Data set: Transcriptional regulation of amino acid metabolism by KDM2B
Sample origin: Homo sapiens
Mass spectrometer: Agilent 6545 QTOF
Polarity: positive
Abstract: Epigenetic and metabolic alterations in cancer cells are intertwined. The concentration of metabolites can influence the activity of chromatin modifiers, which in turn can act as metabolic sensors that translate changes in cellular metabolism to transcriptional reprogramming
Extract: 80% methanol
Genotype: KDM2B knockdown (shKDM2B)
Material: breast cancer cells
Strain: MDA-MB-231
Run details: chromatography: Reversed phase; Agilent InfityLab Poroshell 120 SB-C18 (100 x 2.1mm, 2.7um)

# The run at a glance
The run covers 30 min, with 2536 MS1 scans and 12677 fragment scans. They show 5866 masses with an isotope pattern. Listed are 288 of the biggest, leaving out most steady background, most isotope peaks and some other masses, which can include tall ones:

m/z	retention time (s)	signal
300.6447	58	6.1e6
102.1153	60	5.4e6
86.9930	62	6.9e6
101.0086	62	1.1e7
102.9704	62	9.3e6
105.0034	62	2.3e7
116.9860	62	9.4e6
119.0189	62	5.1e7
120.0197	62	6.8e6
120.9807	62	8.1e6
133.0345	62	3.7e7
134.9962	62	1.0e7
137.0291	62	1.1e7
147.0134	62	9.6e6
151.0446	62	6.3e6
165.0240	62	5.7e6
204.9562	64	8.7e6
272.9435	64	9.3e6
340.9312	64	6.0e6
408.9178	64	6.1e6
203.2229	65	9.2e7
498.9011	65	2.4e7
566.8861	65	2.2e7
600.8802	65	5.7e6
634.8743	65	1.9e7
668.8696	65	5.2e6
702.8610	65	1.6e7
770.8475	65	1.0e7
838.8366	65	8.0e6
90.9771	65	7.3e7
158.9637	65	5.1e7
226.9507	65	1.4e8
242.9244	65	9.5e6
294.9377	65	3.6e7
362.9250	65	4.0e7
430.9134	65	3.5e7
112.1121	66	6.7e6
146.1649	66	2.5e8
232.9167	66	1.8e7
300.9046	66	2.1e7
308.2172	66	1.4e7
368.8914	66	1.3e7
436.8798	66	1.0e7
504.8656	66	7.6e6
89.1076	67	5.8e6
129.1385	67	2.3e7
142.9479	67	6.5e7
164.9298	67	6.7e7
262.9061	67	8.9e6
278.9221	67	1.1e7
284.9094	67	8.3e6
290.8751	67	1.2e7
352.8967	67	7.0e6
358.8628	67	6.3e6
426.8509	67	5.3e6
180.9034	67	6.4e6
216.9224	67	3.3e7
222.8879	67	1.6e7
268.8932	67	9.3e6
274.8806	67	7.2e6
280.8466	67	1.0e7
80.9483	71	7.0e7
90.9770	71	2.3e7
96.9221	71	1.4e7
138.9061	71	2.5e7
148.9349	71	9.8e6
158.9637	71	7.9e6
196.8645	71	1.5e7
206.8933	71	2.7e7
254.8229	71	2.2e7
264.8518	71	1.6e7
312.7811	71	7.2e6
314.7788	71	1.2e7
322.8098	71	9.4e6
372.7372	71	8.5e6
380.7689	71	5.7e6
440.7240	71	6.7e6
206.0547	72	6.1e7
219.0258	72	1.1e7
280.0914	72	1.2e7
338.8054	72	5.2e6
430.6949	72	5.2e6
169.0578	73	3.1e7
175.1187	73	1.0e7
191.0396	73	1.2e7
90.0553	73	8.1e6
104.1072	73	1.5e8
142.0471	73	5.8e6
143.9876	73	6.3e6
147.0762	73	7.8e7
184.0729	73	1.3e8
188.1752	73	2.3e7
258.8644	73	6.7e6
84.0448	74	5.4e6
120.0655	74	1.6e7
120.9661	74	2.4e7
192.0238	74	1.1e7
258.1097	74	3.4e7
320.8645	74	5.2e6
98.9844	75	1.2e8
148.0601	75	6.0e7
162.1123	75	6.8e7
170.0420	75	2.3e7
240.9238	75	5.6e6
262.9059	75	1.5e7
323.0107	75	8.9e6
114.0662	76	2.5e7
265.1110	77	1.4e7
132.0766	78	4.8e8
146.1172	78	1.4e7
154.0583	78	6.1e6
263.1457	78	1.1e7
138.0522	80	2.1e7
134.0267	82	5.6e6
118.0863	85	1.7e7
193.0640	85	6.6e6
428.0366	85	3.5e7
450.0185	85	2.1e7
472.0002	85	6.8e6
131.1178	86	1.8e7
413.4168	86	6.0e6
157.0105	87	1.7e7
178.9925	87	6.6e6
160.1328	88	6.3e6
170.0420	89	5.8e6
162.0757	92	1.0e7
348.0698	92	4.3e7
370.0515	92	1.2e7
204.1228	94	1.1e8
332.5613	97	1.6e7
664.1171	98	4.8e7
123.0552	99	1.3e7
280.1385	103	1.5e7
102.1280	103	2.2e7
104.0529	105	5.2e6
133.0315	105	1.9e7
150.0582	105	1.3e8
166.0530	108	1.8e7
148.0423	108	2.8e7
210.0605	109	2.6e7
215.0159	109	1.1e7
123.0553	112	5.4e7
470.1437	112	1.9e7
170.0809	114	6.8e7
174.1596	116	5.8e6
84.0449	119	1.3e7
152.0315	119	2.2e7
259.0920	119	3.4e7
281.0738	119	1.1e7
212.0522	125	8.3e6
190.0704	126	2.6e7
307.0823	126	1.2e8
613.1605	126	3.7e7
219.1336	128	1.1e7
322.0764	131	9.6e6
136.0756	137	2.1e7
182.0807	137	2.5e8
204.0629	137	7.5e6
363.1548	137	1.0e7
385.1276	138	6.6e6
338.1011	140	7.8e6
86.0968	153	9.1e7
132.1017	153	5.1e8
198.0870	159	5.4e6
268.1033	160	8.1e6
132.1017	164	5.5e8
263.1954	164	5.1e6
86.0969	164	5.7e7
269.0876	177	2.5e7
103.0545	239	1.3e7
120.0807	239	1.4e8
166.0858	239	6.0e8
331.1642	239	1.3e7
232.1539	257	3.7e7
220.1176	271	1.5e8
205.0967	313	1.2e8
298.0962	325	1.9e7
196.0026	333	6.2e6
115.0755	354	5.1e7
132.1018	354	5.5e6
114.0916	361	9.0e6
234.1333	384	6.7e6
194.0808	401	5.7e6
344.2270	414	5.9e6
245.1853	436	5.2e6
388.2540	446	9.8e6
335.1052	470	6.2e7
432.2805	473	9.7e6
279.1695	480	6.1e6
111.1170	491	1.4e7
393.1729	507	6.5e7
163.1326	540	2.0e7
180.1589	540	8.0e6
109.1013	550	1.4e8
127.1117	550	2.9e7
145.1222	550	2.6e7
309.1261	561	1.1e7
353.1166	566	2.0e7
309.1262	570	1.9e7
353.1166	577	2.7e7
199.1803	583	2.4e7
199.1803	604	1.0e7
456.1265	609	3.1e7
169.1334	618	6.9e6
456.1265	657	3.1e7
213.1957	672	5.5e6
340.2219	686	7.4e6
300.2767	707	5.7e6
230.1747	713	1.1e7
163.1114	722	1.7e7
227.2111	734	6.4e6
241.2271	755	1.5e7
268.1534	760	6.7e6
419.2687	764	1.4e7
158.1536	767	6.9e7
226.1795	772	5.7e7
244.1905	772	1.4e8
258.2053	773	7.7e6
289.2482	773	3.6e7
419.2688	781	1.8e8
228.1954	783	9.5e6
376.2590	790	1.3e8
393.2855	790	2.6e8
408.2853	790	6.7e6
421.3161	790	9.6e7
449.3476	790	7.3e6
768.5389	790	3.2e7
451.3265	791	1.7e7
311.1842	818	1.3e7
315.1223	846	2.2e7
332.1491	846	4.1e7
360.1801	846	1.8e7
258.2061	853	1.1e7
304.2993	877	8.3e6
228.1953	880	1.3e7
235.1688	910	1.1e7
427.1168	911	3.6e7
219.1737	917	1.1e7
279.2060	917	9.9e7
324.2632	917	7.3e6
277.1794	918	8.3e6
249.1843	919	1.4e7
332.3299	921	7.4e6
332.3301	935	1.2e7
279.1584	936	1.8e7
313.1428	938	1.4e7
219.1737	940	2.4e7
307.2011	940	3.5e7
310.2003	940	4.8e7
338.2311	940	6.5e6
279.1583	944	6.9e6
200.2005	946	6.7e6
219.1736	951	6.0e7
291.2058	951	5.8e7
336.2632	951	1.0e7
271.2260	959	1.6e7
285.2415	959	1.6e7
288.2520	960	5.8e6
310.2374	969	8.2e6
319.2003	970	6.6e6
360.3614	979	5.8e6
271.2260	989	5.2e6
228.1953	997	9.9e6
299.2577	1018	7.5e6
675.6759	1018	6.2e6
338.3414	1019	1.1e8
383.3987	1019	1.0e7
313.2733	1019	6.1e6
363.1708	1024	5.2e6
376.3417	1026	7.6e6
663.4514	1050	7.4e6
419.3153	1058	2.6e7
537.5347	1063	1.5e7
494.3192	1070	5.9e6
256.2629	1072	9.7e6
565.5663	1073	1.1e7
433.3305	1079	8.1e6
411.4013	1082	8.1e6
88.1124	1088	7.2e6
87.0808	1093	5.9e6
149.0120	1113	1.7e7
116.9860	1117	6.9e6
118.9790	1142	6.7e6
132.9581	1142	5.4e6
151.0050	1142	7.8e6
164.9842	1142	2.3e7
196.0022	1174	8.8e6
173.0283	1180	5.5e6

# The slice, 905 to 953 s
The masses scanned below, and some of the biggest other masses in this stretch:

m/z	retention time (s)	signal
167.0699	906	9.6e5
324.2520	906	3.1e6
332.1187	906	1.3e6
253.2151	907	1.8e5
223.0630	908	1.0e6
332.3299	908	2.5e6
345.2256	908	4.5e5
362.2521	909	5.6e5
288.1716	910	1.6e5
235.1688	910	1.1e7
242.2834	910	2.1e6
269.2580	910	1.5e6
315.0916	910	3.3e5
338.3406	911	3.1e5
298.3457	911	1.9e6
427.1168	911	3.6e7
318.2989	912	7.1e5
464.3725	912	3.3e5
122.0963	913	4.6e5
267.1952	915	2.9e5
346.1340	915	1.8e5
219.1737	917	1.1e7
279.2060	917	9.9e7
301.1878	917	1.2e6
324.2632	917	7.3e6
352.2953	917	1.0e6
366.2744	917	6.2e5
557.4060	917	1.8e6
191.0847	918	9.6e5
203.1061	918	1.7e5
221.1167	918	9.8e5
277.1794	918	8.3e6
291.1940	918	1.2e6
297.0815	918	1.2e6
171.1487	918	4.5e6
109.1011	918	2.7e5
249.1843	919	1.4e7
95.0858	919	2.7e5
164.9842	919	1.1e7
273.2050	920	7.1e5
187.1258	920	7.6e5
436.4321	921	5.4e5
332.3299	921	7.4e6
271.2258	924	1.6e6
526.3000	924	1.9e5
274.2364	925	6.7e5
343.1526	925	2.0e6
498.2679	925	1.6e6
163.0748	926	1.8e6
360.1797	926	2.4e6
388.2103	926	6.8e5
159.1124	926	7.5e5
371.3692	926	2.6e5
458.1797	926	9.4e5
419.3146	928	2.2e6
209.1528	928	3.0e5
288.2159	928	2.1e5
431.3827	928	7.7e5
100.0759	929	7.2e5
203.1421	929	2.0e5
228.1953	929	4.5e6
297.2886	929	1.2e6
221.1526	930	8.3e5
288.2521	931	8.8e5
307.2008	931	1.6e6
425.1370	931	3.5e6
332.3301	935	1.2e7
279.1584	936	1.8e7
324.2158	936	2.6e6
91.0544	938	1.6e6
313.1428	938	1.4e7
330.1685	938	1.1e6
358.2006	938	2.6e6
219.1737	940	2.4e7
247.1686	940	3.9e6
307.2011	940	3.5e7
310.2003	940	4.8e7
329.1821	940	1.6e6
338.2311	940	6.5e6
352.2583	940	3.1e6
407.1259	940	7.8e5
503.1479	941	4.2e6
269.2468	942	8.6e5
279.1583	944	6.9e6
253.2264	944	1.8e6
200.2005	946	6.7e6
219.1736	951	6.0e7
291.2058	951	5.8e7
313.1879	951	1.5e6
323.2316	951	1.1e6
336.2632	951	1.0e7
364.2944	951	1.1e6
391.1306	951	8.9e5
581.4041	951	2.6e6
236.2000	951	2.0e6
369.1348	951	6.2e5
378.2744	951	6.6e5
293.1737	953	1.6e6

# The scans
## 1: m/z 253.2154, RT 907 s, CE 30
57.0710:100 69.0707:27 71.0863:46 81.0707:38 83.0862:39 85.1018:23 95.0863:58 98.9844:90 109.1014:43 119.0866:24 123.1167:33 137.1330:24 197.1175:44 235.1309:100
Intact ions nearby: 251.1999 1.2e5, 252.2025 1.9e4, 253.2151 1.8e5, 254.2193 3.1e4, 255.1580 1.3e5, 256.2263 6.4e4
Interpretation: Best ion formula, uncertain: C16H29O2+. (p = 0.83).
Fragment ions: 57.0710 C4H9+; 69.0707 C5H9+; 71.0863 C5H11+; 81.0707 C6H9+; 83.0862 C6H11+; 85.1018 C6H13+; 95.0863 C7H11+; 109.1014 C8H13+; 119.0866 C9H11+; 123.1167 C9H15+; 137.1330 C10H17+

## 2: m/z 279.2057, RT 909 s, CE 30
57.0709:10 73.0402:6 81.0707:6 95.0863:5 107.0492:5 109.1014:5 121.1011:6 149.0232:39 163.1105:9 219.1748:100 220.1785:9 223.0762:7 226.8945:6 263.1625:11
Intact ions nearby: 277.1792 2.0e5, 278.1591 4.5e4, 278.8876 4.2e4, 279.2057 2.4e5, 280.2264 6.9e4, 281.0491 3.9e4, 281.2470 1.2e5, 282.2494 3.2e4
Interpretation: Likely formula C16H26N2O2 ([M+H]+, ion C16H27N2O2+). (p = 0.95). Likely class: Benzene and substituted derivatives.
Fragment ions: 57.0709 C4H9+; 73.0402 C2H5N2O+; 81.0707 C6H9+; 95.0863 C7H11+; 107.0492 C7H7O+; 109.1014 C8H13+; 121.1011 C9H13+; 219.1748 C15H23O+ loss of CH4N2O
Ranked candidates for C16H26N2O2 [M+H]+: (3,5-ditert-butyl-4-hydroxyphenyl)methylurea, CC(C)(C)c1cc(CNC(N)=O)cc(C(C)(C)C)c1O 0.26; CN(Cc1cc(C(C)(C)C)c(O)c(C(C)(C)C)c1)N=O (in silico) 0.12; none of these 0.62

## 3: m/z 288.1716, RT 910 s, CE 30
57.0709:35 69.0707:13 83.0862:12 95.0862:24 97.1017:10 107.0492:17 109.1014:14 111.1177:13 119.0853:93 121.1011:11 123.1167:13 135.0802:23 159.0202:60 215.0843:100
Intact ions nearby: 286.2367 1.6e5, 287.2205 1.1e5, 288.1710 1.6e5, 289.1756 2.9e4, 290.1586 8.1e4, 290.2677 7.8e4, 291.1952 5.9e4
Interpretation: By mass alone: 121.1011 C9H13+, 111.1177 C8H15+, 109.1014 C8H13+, 107.0492 C7H7O+, 97.1017 C7H13+, 95.0862 C7H11+, 83.0862 C6H11+, 69.0707 C5H9+.

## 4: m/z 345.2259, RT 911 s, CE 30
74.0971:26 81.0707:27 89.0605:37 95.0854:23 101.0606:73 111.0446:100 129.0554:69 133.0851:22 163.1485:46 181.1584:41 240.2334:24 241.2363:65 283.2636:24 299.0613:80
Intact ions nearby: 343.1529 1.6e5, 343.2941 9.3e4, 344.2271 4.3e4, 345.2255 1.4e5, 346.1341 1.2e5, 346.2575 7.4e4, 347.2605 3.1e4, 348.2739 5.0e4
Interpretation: By mass alone: 163.1485 C12H19+, 129.0554 C6H9O3+, 111.0446 C6H7O2+, 101.0606 C5H9O2+, 95.0854 C7H11+, 89.0605 C4H9O2+, 81.0707 C6H9+, 74.0971 C4H12N+. Possible markers: 89.0605 (polyethylene glycol unit).

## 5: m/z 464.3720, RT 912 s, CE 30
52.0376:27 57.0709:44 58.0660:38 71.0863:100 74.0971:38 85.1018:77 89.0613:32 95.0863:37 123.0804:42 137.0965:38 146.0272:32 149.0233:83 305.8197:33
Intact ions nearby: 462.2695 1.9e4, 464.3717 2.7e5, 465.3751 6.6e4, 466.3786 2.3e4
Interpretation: Ion formula C28H50NO4+; adduct and structure open. (p = 1.00).
Fragment ions: 57.0709 C4H9+; 71.0863 C5H11+; 85.1018 C6H13+; 95.0863 C7H11+; 123.0804 C8H11O+; 137.0965 C9H13O+; 149.0233 C8H5O3+

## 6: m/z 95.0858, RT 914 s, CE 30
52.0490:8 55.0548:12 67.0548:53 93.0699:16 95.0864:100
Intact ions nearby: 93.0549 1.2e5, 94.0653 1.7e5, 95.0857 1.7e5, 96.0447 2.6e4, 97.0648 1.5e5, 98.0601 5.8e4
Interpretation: Ion formula C7H11+; adduct and structure open. (p = 0.99).
Fragment ions: 55.0548 C4H7+ loss of C3H4; 67.0548 C5H7+ loss of C2H4; 95.0864 C7H11+ (precursor)

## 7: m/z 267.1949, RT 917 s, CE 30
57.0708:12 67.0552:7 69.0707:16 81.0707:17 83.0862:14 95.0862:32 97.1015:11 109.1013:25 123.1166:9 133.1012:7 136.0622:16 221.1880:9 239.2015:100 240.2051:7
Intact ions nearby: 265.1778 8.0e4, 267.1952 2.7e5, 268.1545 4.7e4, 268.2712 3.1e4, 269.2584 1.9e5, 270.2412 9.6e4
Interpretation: Ion formula C16H27O3+; adduct and structure open. (p = 1.00).
Fragment ions: 57.0708 C4H9+; 67.0552 C5H7+; 69.0707 C5H9+; 81.0707 C6H9+; 83.0862 C6H11+; 95.0862 C7H11+; 97.1015 C7H13+; 109.1013 C8H13+; 123.1166 C9H15+; 133.1012 C10H13+; 239.2015 C15H27O2+ loss of CO

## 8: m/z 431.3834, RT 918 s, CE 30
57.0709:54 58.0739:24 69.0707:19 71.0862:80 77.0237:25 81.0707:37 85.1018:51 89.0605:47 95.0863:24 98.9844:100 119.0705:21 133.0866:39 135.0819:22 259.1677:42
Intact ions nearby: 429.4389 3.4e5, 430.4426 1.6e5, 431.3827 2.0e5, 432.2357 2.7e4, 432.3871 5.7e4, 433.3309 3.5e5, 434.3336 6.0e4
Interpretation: By mass alone: 133.0866 C6H13O3+, 119.0705 C5H11O3+, 95.0863 C7H11+, 89.0605 C4H9O2+, 85.1018 C6H13+, 81.0707 C6H9+, 77.0237 C2H5O3+, 71.0862 C5H11+, 69.0707 C5H9+. Possible markers: 133.0866 (polyethylene glycol unit), 89.0605 (polyethylene glycol unit).

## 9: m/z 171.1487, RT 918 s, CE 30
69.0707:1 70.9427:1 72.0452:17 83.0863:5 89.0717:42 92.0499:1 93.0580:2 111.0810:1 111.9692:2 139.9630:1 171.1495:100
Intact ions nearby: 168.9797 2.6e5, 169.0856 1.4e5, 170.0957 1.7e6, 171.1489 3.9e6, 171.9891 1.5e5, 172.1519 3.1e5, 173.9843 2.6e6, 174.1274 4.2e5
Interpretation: [M+H]+ of C9H18N2O; best candidate, uncertain: 3-Cyclohexyl-1,1-dimethylurea, CN(C)C(=O)NC1CCCCC1. (p = 0.65).
Fragment ions: 72.0452 C3H6NO+ loss of C6H13N; 83.0863 C6H11+ loss of C3H8N2O; 89.0717 C3H9N2O+ loss of C6H10; 171.1495 C9H19N2O+ (precursor)
Ranked candidates for C9H18N2O [M+H]+: 3-Cyclohexyl-1,1-dimethylurea, CN(C)C(=O)NC1CCCCC1 0.65; none of these 0.35

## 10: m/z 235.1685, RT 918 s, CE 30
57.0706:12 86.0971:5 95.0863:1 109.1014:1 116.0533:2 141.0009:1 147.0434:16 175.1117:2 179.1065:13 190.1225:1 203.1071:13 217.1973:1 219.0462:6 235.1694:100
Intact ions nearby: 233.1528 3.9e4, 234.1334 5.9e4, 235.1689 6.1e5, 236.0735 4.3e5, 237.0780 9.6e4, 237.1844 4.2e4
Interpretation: Precursor loses C4H8 to 179.1065. By mass alone: 109.1014 C8H13+, 95.0863 C7H11+, 86.0971 C5H12N+, 57.0706 C4H9+. Possible markers: 86.0971 (leucine or isoleucine immonium).

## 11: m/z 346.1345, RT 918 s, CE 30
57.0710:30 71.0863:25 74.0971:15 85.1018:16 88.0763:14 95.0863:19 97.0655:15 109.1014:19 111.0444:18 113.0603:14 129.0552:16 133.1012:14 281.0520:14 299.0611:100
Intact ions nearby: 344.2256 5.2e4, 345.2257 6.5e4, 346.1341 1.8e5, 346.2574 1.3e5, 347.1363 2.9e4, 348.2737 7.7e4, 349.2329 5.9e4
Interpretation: By mass alone: 133.1012 C10H13+, 129.0552 C6H9O3+, 113.0603 C6H9O2+, 111.0444 C6H7O2+, 109.1014 C8H13+, 97.0655 C6H9O+, 95.0863 C7H11+, 88.0763 C4H10NO+, 85.1018 C6H13+, 74.0971 C4H12N+, 71.0863 C5H11+.

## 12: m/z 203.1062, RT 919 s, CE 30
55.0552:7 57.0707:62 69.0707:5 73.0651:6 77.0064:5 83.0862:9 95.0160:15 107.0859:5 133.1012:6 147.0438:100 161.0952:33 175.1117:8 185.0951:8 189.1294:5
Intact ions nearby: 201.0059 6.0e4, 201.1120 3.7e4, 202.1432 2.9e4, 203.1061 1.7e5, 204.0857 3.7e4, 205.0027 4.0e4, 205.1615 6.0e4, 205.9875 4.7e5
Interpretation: Ion formula C13H15O2+; adduct and structure open. May be an in-source fragment. (p = 0.99).
Fragment ions: 55.0552 C4H7+; 57.0707 C4H9+; 69.0707 C5H9+; 73.0651 C4H9O+; 83.0862 C6H11+; 107.0859 C8H11+ loss of C5H4O2; 133.1012 C10H13+ loss of C3H2O2; 147.0438 C9H7O2+ loss of C4H8; 175.1117 C12H15O+ loss of CO

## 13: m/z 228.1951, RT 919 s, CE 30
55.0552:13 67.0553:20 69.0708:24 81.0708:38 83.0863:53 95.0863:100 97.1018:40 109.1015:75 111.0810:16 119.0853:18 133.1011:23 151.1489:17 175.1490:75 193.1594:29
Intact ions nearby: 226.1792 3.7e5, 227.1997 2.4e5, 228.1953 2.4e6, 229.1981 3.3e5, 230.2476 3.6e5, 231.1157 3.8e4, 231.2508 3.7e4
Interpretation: Ion formula C13H26NO2+; adduct and structure open. (p = 1.00). Likely class: Fatty Acyls.
Fragment ions: 55.0552 C4H7+; 67.0553 C5H7+; 69.0708 C5H9+; 81.0708 C6H9+; 83.0863 C6H11+; 95.0863 C7H11+; 97.1018 C7H13+; 109.1015 C8H13+; 111.0810 C7H11O+; 119.0853 C9H11+; 133.1011 C10H13+; 151.1489 C11H19+ loss of C2H7NO2; 175.1490 C13H19+ loss of 2 H2O + NH3; 193.1594 C13H21O+ loss of H2O + NH3

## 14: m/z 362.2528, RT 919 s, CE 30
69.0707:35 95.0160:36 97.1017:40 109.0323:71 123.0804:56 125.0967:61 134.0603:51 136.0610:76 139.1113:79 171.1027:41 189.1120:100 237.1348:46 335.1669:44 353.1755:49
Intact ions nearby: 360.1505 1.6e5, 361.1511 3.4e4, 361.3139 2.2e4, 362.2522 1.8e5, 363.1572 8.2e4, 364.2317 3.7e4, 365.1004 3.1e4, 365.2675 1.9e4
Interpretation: Ion formula C18H36NO6+; adduct and structure open. A better scan would help confirm this. (p = 0.93).
Fragment ions: 69.0707 C5H9+; 97.1017 C7H13+; 123.0804 C8H11O+; 125.0967 C8H13O+; 139.1113 C9H15O+; 171.1027 C9H15O3+; 189.1120 C9H17O4+; 237.1348 C10H21O6+

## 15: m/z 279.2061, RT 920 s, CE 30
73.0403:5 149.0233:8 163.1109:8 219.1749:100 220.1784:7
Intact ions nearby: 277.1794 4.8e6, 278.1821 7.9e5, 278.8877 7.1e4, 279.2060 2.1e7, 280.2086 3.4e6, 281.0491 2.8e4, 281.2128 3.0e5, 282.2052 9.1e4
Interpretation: Likely formula C16H26N2O2 ([M+H]+, ion C16H27N2O2+). (p = 0.97). Likely class: Benzene and substituted derivatives.
Fragment ions: 73.0403 C2H5N2O+; 219.1749 C15H23O+ loss of CH4N2O

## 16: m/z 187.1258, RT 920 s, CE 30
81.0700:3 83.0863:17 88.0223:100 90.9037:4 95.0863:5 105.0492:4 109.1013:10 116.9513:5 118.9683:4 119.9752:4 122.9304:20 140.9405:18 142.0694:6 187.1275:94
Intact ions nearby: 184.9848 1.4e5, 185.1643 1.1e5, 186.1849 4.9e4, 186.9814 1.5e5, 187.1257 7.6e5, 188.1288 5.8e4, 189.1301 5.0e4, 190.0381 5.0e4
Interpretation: [M+H]+ of C9H18N2S; best candidate, uncertain: 3-cyclohexyl-1,1-dimethylthiourea, CN(C)C(=S)NC1CCCCC1. (p = 0.61).
Fragment ions: 83.0863 C6H11+; 88.0223 C3H6NS+ loss of C6H13N; 95.0863 C7H11+ loss of C2H8N2S; 105.0492 C3H9N2S+ loss of C6H10; 109.1013 C8H13+ loss of CH6N2S; 142.0694 C7H12NS+ loss of C2H7N; 187.1275 C9H19N2S+ (precursor)
Ranked candidates for C9H18N2S [M+H]+: 3-cyclohexyl-1,1-dimethylthiourea, CN(C)C(=S)NC1CCCCC1 0.61; none of these 0.39

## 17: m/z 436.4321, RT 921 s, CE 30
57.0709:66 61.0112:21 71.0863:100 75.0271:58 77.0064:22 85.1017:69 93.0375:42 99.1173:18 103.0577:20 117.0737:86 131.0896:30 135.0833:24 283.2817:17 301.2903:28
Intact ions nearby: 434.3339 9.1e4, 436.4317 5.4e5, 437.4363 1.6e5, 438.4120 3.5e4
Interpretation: By mass alone: 99.1173 C7H15+, 85.1017 C6H13+, 71.0863 C5H11+.

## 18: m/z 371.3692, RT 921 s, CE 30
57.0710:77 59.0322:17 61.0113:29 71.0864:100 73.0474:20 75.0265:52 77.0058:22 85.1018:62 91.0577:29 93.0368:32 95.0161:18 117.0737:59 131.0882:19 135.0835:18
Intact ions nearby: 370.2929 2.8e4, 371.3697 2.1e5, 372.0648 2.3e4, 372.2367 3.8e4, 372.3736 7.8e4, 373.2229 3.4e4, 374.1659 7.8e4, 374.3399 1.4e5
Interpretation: By mass alone: 85.1018 C6H13+, 71.0864 C5H11+.

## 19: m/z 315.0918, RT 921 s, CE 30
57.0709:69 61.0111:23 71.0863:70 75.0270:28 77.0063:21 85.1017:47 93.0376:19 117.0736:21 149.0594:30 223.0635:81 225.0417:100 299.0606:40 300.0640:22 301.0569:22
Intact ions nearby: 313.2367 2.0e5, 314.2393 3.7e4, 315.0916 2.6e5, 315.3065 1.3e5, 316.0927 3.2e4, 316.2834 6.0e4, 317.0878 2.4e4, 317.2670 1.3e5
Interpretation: Reads as siloxane background ion. A better scan would help confirm this. (p = 0.93)

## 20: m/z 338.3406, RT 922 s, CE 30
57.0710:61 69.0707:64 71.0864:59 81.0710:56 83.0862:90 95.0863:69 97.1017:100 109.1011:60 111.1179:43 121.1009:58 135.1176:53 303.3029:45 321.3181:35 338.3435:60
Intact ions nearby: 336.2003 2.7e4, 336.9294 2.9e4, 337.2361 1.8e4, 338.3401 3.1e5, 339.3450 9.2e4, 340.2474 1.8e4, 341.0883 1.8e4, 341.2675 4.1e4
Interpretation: Likely formula C22H43NO ([M+H]+, ion C22H44NO+). (p = 0.93). Likely class: Fatty Acyls.
Fragment ions: 57.0710 C4H9+; 69.0707 C5H9+; 71.0864 C5H11+; 81.0710 C6H9+; 83.0862 C6H11+; 95.0863 C7H11+; 97.1017 C7H13+; 109.1011 C8H13+; 111.1179 C8H15+; 121.1009 C9H13+; 135.1176 C10H15+; 338.3435 C22H44NO+ (precursor)

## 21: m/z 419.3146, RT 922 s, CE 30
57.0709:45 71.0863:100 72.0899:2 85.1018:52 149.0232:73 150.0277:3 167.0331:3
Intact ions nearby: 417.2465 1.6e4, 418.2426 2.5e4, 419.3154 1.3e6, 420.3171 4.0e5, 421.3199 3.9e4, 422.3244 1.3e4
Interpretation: By mass alone: 85.1018 C6H13+, 71.0863 C5H11+.

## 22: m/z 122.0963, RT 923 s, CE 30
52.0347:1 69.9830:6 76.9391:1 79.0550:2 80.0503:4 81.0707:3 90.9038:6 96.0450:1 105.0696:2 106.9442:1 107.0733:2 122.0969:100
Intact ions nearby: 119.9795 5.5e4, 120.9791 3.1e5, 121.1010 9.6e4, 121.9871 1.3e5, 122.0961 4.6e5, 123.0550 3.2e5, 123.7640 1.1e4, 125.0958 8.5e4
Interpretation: Ion formula C8H12N+; adduct and structure open. A better scan would help confirm this.

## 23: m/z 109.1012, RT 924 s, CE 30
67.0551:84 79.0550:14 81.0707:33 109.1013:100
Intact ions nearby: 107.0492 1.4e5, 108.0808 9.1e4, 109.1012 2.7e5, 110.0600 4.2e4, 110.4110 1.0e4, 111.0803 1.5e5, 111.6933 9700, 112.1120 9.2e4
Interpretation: Ion formula C8H13+; adduct and structure open. (p = 1.00).
Fragment ions: 67.0551 C5H7+ loss of C3H6; 79.0550 C6H7+ loss of C2H6; 81.0707 C6H9+ loss of C2H4; 109.1013 C8H13+ (precursor)

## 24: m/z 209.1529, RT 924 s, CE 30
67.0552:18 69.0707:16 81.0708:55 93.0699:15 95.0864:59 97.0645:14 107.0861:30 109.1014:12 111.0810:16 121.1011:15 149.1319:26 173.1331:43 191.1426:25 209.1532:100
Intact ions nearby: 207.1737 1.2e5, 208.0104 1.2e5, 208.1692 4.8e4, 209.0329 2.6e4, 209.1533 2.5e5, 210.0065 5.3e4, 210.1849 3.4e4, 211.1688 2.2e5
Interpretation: Ion formula C13H21O2+; adduct and structure open. (p = 1.00).
Fragment ions: 67.0552 C5H7+; 69.0707 C5H9+; 81.0708 C6H9+; 93.0699 C7H9+; 95.0864 C7H11+; 97.0645 C6H9O+; 107.0861 C8H11+; 109.1014 C8H13+; 111.0810 C7H11O+ loss of C6H10O; 121.1011 C9H13+ loss of C4H8O2; 173.1331 C13H17+ loss of 2 H2O; 209.1532 C13H21O2+ (precursor)

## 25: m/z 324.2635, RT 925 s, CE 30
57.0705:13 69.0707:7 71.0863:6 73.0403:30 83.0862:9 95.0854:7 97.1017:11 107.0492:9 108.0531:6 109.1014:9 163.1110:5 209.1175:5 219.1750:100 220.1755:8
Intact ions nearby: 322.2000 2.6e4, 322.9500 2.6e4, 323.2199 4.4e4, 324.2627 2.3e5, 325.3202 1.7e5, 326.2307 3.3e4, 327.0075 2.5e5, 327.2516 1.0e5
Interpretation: By mass alone: 109.1014 C8H13+, 107.0492 C7H7O+, 97.1017 C7H13+, 95.0854 C7H11+, 83.0862 C6H11+, 73.0403 C2H5N2O+, 71.0863 C5H11+, 69.0707 C5H9+, 57.0705 C4H9+. Candidate ion formulas, none certain: C18H34N3O2+, score 0.48.

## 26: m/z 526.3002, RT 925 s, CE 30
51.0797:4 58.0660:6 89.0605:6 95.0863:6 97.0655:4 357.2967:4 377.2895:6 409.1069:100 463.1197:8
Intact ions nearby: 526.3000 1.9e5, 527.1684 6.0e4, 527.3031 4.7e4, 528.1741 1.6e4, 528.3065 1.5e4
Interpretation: By mass alone: 95.0863 C7H11+, 89.0605 C4H9O2+.

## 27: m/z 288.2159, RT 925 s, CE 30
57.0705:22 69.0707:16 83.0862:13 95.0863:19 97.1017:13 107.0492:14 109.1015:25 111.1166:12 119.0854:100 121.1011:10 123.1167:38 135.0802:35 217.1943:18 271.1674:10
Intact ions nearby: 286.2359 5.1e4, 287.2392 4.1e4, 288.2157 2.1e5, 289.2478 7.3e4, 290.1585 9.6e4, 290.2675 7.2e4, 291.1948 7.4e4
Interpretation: Likely formula C15H26O4 ([M+NH4]+, ion C15H30NO4+). (p = 0.73).
Fragment ions: 57.0705 C4H9+; 69.0707 C5H9+; 83.0862 C6H11+; 95.0863 C7H11+; 97.1017 C7H13+; 107.0492 C7H7O+; 109.1015 C8H13+; 111.1166 C8H15+; 119.0854 C9H11+; 121.1011 C9H13+; 123.1167 C9H15+; 135.0802 C9H11O+

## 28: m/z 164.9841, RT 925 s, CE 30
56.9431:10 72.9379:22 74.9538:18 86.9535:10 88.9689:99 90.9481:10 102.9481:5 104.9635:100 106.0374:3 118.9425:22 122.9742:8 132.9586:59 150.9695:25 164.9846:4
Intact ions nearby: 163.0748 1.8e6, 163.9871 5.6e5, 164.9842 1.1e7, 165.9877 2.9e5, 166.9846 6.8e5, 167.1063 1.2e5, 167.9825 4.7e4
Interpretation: Reads as inorganic or metal-containing ion. (p = 0.80)

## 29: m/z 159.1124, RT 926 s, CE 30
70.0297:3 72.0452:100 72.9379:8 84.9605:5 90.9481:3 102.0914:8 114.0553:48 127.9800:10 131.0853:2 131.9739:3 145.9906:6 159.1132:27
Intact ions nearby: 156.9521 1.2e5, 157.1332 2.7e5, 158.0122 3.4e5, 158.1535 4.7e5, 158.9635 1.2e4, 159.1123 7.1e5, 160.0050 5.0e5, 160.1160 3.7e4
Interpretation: [M+H]+ of C7H14N2O2; best candidate, uncertain: N,N-dimethylmorpholine-4-carboxamide, CN(C)C(=O)N1CCOCC1. (p = 0.55).
Fragment ions: 72.0452 C3H6NO+ loss of C4H9NO; 102.0914 C5H12NO+ loss of C2H3NO; 114.0553 C5H8NO2+ loss of C2H7N; 159.1132 C7H15N2O2+ (precursor)
Ranked candidates for C7H14N2O2 [M+H]+: N,N-dimethylmorpholine-4-carboxamide, CN(C)C(=O)N1CCOCC1 0.55; none of these 0.45

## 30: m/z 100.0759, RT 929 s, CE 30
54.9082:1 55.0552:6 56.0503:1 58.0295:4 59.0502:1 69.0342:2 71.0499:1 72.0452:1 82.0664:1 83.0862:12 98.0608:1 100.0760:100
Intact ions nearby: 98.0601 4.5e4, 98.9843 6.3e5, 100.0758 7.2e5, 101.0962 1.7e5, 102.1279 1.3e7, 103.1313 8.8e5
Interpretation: Best ion formula, uncertain: C5H10NO+. (p = 0.85).
Fragment ions: 55.0552 C4H7+ loss of CH3NO; 56.0503 C3H6N+ loss of C2H4O; 58.0295 C2H4NO+ loss of C3H6; 59.0502 C3H7O+ loss of C2H3N; 69.0342 C4H5O+ loss of CH5N; 71.0499 C4H7O+ loss of CH3N; 72.0452 C3H6NO+ loss of C2H4; 82.0664 C5H8N+ loss of H2O; 100.0760 C5H10NO+ (precursor)

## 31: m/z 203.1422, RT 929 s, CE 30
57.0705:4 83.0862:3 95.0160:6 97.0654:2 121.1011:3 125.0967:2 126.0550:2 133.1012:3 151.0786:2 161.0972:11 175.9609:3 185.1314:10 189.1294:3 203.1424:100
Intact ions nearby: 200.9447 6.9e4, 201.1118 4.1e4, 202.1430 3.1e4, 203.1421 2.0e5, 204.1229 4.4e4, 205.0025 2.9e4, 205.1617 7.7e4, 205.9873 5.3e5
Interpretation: Best ion formula, uncertain: C14H19O+. (p = 0.81).
Fragment ions: 57.0705 C4H9+; 83.0862 C6H11+; 97.0654 C6H9O+; 121.1011 C9H13+ loss of C5H6O; 125.0967 C8H13O+ loss of C6H6; 133.1012 C10H13+ loss of C4H6O; 161.0972 C11H13O+ loss of C3H6; 203.1424 C14H19O+ (precursor)

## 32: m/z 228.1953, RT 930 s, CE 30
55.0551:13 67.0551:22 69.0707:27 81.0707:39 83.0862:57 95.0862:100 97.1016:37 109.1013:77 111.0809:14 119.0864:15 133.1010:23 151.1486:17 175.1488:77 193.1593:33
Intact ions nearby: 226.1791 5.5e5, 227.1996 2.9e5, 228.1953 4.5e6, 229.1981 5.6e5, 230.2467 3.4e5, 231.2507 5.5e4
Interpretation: Ion formula C13H26NO2+; adduct and structure open. (p = 1.00). Likely class: Fatty Acyls.
Fragment ions: 55.0551 C4H7+; 67.0551 C5H7+; 69.0707 C5H9+; 81.0707 C6H9+; 83.0862 C6H11+; 95.0862 C7H11+; 97.1016 C7H13+; 109.1013 C8H13+; 111.0809 C7H11O+; 119.0864 C9H11+; 133.1010 C10H13+; 151.1486 C11H19+ loss of C2H7NO2; 175.1488 C13H19+ loss of 2 H2O + NH3; 193.1593 C13H21O+ loss of H2O + NH3

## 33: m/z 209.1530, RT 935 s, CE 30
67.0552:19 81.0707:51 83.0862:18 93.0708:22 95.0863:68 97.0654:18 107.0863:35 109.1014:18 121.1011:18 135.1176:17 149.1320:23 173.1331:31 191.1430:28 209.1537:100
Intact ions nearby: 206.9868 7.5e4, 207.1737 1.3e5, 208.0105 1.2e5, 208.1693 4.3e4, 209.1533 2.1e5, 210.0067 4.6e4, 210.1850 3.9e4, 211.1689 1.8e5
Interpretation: Ion formula C13H21O2+; adduct and structure open. (p = 1.00).
Fragment ions: 67.0552 C5H7+; 81.0707 C6H9+; 83.0862 C6H11+; 93.0708 C7H9+; 95.0863 C7H11+; 97.0654 C6H9O+; 107.0863 C8H11+; 109.1014 C8H13+; 121.1011 C9H13+ loss of C4H8O2; 135.1176 C10H15+ loss of C3H6O2; 149.1320 C11H17+ loss of C2H4O2; 173.1331 C13H17+ loss of 2 H2O; 191.1430 C13H19O+ loss of H2O; 209.1537 C13H21O2+ (precursor)

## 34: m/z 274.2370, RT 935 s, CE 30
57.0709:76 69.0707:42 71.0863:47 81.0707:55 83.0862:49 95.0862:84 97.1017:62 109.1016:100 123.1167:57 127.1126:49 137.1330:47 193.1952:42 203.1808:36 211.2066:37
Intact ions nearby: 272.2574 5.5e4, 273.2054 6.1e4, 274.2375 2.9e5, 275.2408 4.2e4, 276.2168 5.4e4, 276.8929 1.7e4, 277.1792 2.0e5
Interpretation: Ion formula C15H32NO3+; adduct and structure open. (p = 0.99).
Fragment ions: 57.0709 C4H9+; 69.0707 C5H9+; 71.0863 C5H11+; 81.0707 C6H9+; 83.0862 C6H11+; 95.0862 C7H11+; 97.1017 C7H13+; 109.1016 C8H13+; 123.1167 C9H15+; 127.1126 C8H15O+; 137.1330 C10H17+; 193.1952 C14H25+; 203.1808 C15H23+; 211.2066 C14H27O+ loss of CH5NO2

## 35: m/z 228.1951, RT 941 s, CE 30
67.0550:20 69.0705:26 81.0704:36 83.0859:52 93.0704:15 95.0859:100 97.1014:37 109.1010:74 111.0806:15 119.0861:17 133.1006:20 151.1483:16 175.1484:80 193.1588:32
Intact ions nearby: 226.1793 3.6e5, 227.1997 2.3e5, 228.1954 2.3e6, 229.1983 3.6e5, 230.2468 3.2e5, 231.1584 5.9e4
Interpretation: Ion formula C13H26NO2+; adduct and structure open. (p = 1.00). Likely class: Fatty Acyls.
Fragment ions: 67.0550 C5H7+; 69.0705 C5H9+; 81.0704 C6H9+; 83.0859 C6H11+; 93.0704 C7H9+; 95.0859 C7H11+; 97.1014 C7H13+; 109.1010 C8H13+; 111.0806 C7H11O+; 119.0861 C9H11+; 151.1483 C11H19+ loss of C2H7NO2; 175.1484 C13H19+ loss of 2 H2O + NH3; 193.1588 C13H21O+ loss of H2O + NH3

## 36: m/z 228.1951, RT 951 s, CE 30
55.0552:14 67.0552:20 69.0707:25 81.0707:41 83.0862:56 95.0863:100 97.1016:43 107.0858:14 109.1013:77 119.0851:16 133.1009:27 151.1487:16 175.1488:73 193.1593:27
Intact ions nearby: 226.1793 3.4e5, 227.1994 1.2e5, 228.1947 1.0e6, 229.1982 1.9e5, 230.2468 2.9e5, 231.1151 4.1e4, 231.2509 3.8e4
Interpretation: Ion formula C13H26NO2+; adduct and structure open. (p = 1.00). Likely class: Fatty Acyls.
Fragment ions: 55.0552 C4H7+; 67.0552 C5H7+; 69.0707 C5H9+; 81.0707 C6H9+; 83.0862 C6H11+; 95.0863 C7H11+; 97.1016 C7H13+; 107.0858 C8H11+; 109.1013 C8H13+; 119.0851 C9H11+; 133.1009 C10H13+; 151.1487 C11H19+ loss of C2H7NO2; 175.1488 C13H19+ loss of 2 H2O + NH3; 193.1593 C13H21O+ loss of H2O + NH3

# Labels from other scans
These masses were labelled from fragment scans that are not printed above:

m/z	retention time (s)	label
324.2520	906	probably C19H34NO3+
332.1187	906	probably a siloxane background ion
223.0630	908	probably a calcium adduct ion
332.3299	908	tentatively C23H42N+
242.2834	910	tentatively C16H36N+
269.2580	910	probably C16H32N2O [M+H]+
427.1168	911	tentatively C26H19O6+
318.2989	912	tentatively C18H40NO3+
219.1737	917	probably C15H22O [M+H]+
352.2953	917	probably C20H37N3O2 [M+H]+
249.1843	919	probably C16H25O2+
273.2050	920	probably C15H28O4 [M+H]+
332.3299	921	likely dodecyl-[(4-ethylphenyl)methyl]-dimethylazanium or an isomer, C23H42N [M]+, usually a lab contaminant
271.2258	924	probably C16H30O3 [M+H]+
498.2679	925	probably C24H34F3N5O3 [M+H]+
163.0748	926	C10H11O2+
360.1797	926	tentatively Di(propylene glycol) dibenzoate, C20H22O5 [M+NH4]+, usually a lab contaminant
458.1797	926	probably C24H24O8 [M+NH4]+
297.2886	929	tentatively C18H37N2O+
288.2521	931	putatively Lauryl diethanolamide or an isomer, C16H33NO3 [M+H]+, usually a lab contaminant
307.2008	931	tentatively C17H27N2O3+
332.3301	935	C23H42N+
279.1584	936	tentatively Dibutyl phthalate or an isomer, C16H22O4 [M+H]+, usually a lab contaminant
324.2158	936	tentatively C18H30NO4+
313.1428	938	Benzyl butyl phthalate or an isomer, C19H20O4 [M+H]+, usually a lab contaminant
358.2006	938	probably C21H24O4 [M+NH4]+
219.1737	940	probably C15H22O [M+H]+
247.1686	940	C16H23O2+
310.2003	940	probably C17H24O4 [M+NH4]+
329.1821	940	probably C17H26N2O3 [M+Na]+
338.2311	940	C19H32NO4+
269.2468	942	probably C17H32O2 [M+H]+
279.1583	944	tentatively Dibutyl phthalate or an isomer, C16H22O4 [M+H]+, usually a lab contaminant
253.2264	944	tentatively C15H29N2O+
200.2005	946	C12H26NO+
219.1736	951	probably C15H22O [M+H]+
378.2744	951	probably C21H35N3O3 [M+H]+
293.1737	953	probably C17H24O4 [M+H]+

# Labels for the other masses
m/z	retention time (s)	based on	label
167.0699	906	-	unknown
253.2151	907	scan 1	tentatively C16H29O2+
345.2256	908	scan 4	unknown
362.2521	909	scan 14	probably C18H36NO6+
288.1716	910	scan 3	unknown
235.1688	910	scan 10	unknown
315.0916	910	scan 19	probably a siloxane background ion
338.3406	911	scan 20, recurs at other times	probably C22H43NO [M+H]+ (perhaps background, or a peak's tail)
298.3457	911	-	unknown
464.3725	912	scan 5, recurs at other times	C28H50NO4+ (perhaps background, or a peak's tail)
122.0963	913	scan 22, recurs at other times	probably C8H12N+ (perhaps background, or a peak's tail)
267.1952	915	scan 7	C16H27O3+
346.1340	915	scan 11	unknown
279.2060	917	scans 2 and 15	probably C16H26N2O2 [M+H]+
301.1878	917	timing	probably [M+Na]+ of the molecule that gives 279.2060 (C16H26N2O2)
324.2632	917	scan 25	unknown
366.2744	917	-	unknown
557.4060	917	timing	probably [2M+H]+ of the molecule that gives 279.2060 (C16H26N2O2)
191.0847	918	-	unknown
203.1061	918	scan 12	C13H15O2+
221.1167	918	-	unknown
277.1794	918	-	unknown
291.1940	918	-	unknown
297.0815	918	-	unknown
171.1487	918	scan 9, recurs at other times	tentatively 3-Cyclohexyl-1,1-dimethylurea, C9H18N2O [M+H]+ (perhaps background, or a peak's tail)
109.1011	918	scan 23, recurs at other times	C8H13+ (perhaps background, or a peak's tail)
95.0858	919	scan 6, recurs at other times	C7H11+ (perhaps background, or a peak's tail)
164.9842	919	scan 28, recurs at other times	probably an inorganic or metal-containing ion (perhaps background, or a peak's tail)
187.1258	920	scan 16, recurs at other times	tentatively 3-cyclohexyl-1,1-dimethylthiourea, C9H18N2S [M+H]+ (perhaps background, or a peak's tail)
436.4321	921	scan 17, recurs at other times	unknown (perhaps background, or a peak's tail)
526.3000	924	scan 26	unknown
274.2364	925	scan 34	C15H32NO3+
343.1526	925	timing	probably [M+H]+ of the molecule that gives 360.1797 (tentatively Di(propylene glycol) dibenzoate), usually a lab contaminant
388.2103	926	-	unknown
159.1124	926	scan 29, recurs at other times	tentatively N,N-dimethylmorpholine-4-carboxamide, C7H14N2O2 [M+H]+ (perhaps background, or a peak's tail)
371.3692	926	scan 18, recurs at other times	unknown (perhaps background, or a peak's tail)
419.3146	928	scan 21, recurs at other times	unknown (perhaps background, or a peak's tail)
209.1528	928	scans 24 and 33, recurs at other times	C13H21O2+ (perhaps background, or a peak's tail)
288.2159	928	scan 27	probably C15H26O4 [M+NH4]+
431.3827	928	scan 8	unknown
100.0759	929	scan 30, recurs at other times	tentatively C5H10NO+ (perhaps background, or a peak's tail)
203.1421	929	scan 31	tentatively C14H19O+
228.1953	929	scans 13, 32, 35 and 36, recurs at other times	C13H26NO2+ (perhaps background, or a peak's tail)
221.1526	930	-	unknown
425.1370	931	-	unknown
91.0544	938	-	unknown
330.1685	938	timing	probably [M+NH4]+ of the molecule that gives 313.1428 (Benzyl butyl phthalate or an isomer), usually a lab contaminant
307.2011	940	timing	probably [M+H]+ of the molecule that gives 329.1821 (C17H26N2O3)
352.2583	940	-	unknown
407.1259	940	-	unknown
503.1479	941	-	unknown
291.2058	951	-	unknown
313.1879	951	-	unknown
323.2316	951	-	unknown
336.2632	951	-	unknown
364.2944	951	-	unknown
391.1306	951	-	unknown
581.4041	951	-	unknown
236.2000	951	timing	probably [M+NH4]+ of the molecule that gives 219.1736 (C15H22O)
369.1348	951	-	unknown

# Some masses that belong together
- At 917 s, 3 masses probably come from one molecule, C16H26N2O2: 279.2060 [M+H]+, 301.1878 [M+Na]+ and 557.4060 [2M+H]+.
- At 926 s, 2 masses probably come from one molecule, tentatively Di(propylene glycol) dibenzoate (C20H22O5), usually a lab contaminant: 360.1797 [M+NH4]+ and 343.1526 [M+H]+.
- At 938 s, 2 masses probably come from one molecule, Benzyl butyl phthalate or an isomer (C19H20O4), usually a lab contaminant: 313.1428 [M+H]+ and 330.1685 [M+NH4]+.
- At 940 s, 2 masses probably come from one molecule, C17H26N2O3: 329.1821 [M+Na]+ and 307.2011 [M+H]+.
- At 951 s, 2 masses probably come from one molecule, C15H22O: 219.1736 [M+H]+ and 236.2000 [M+NH4]+.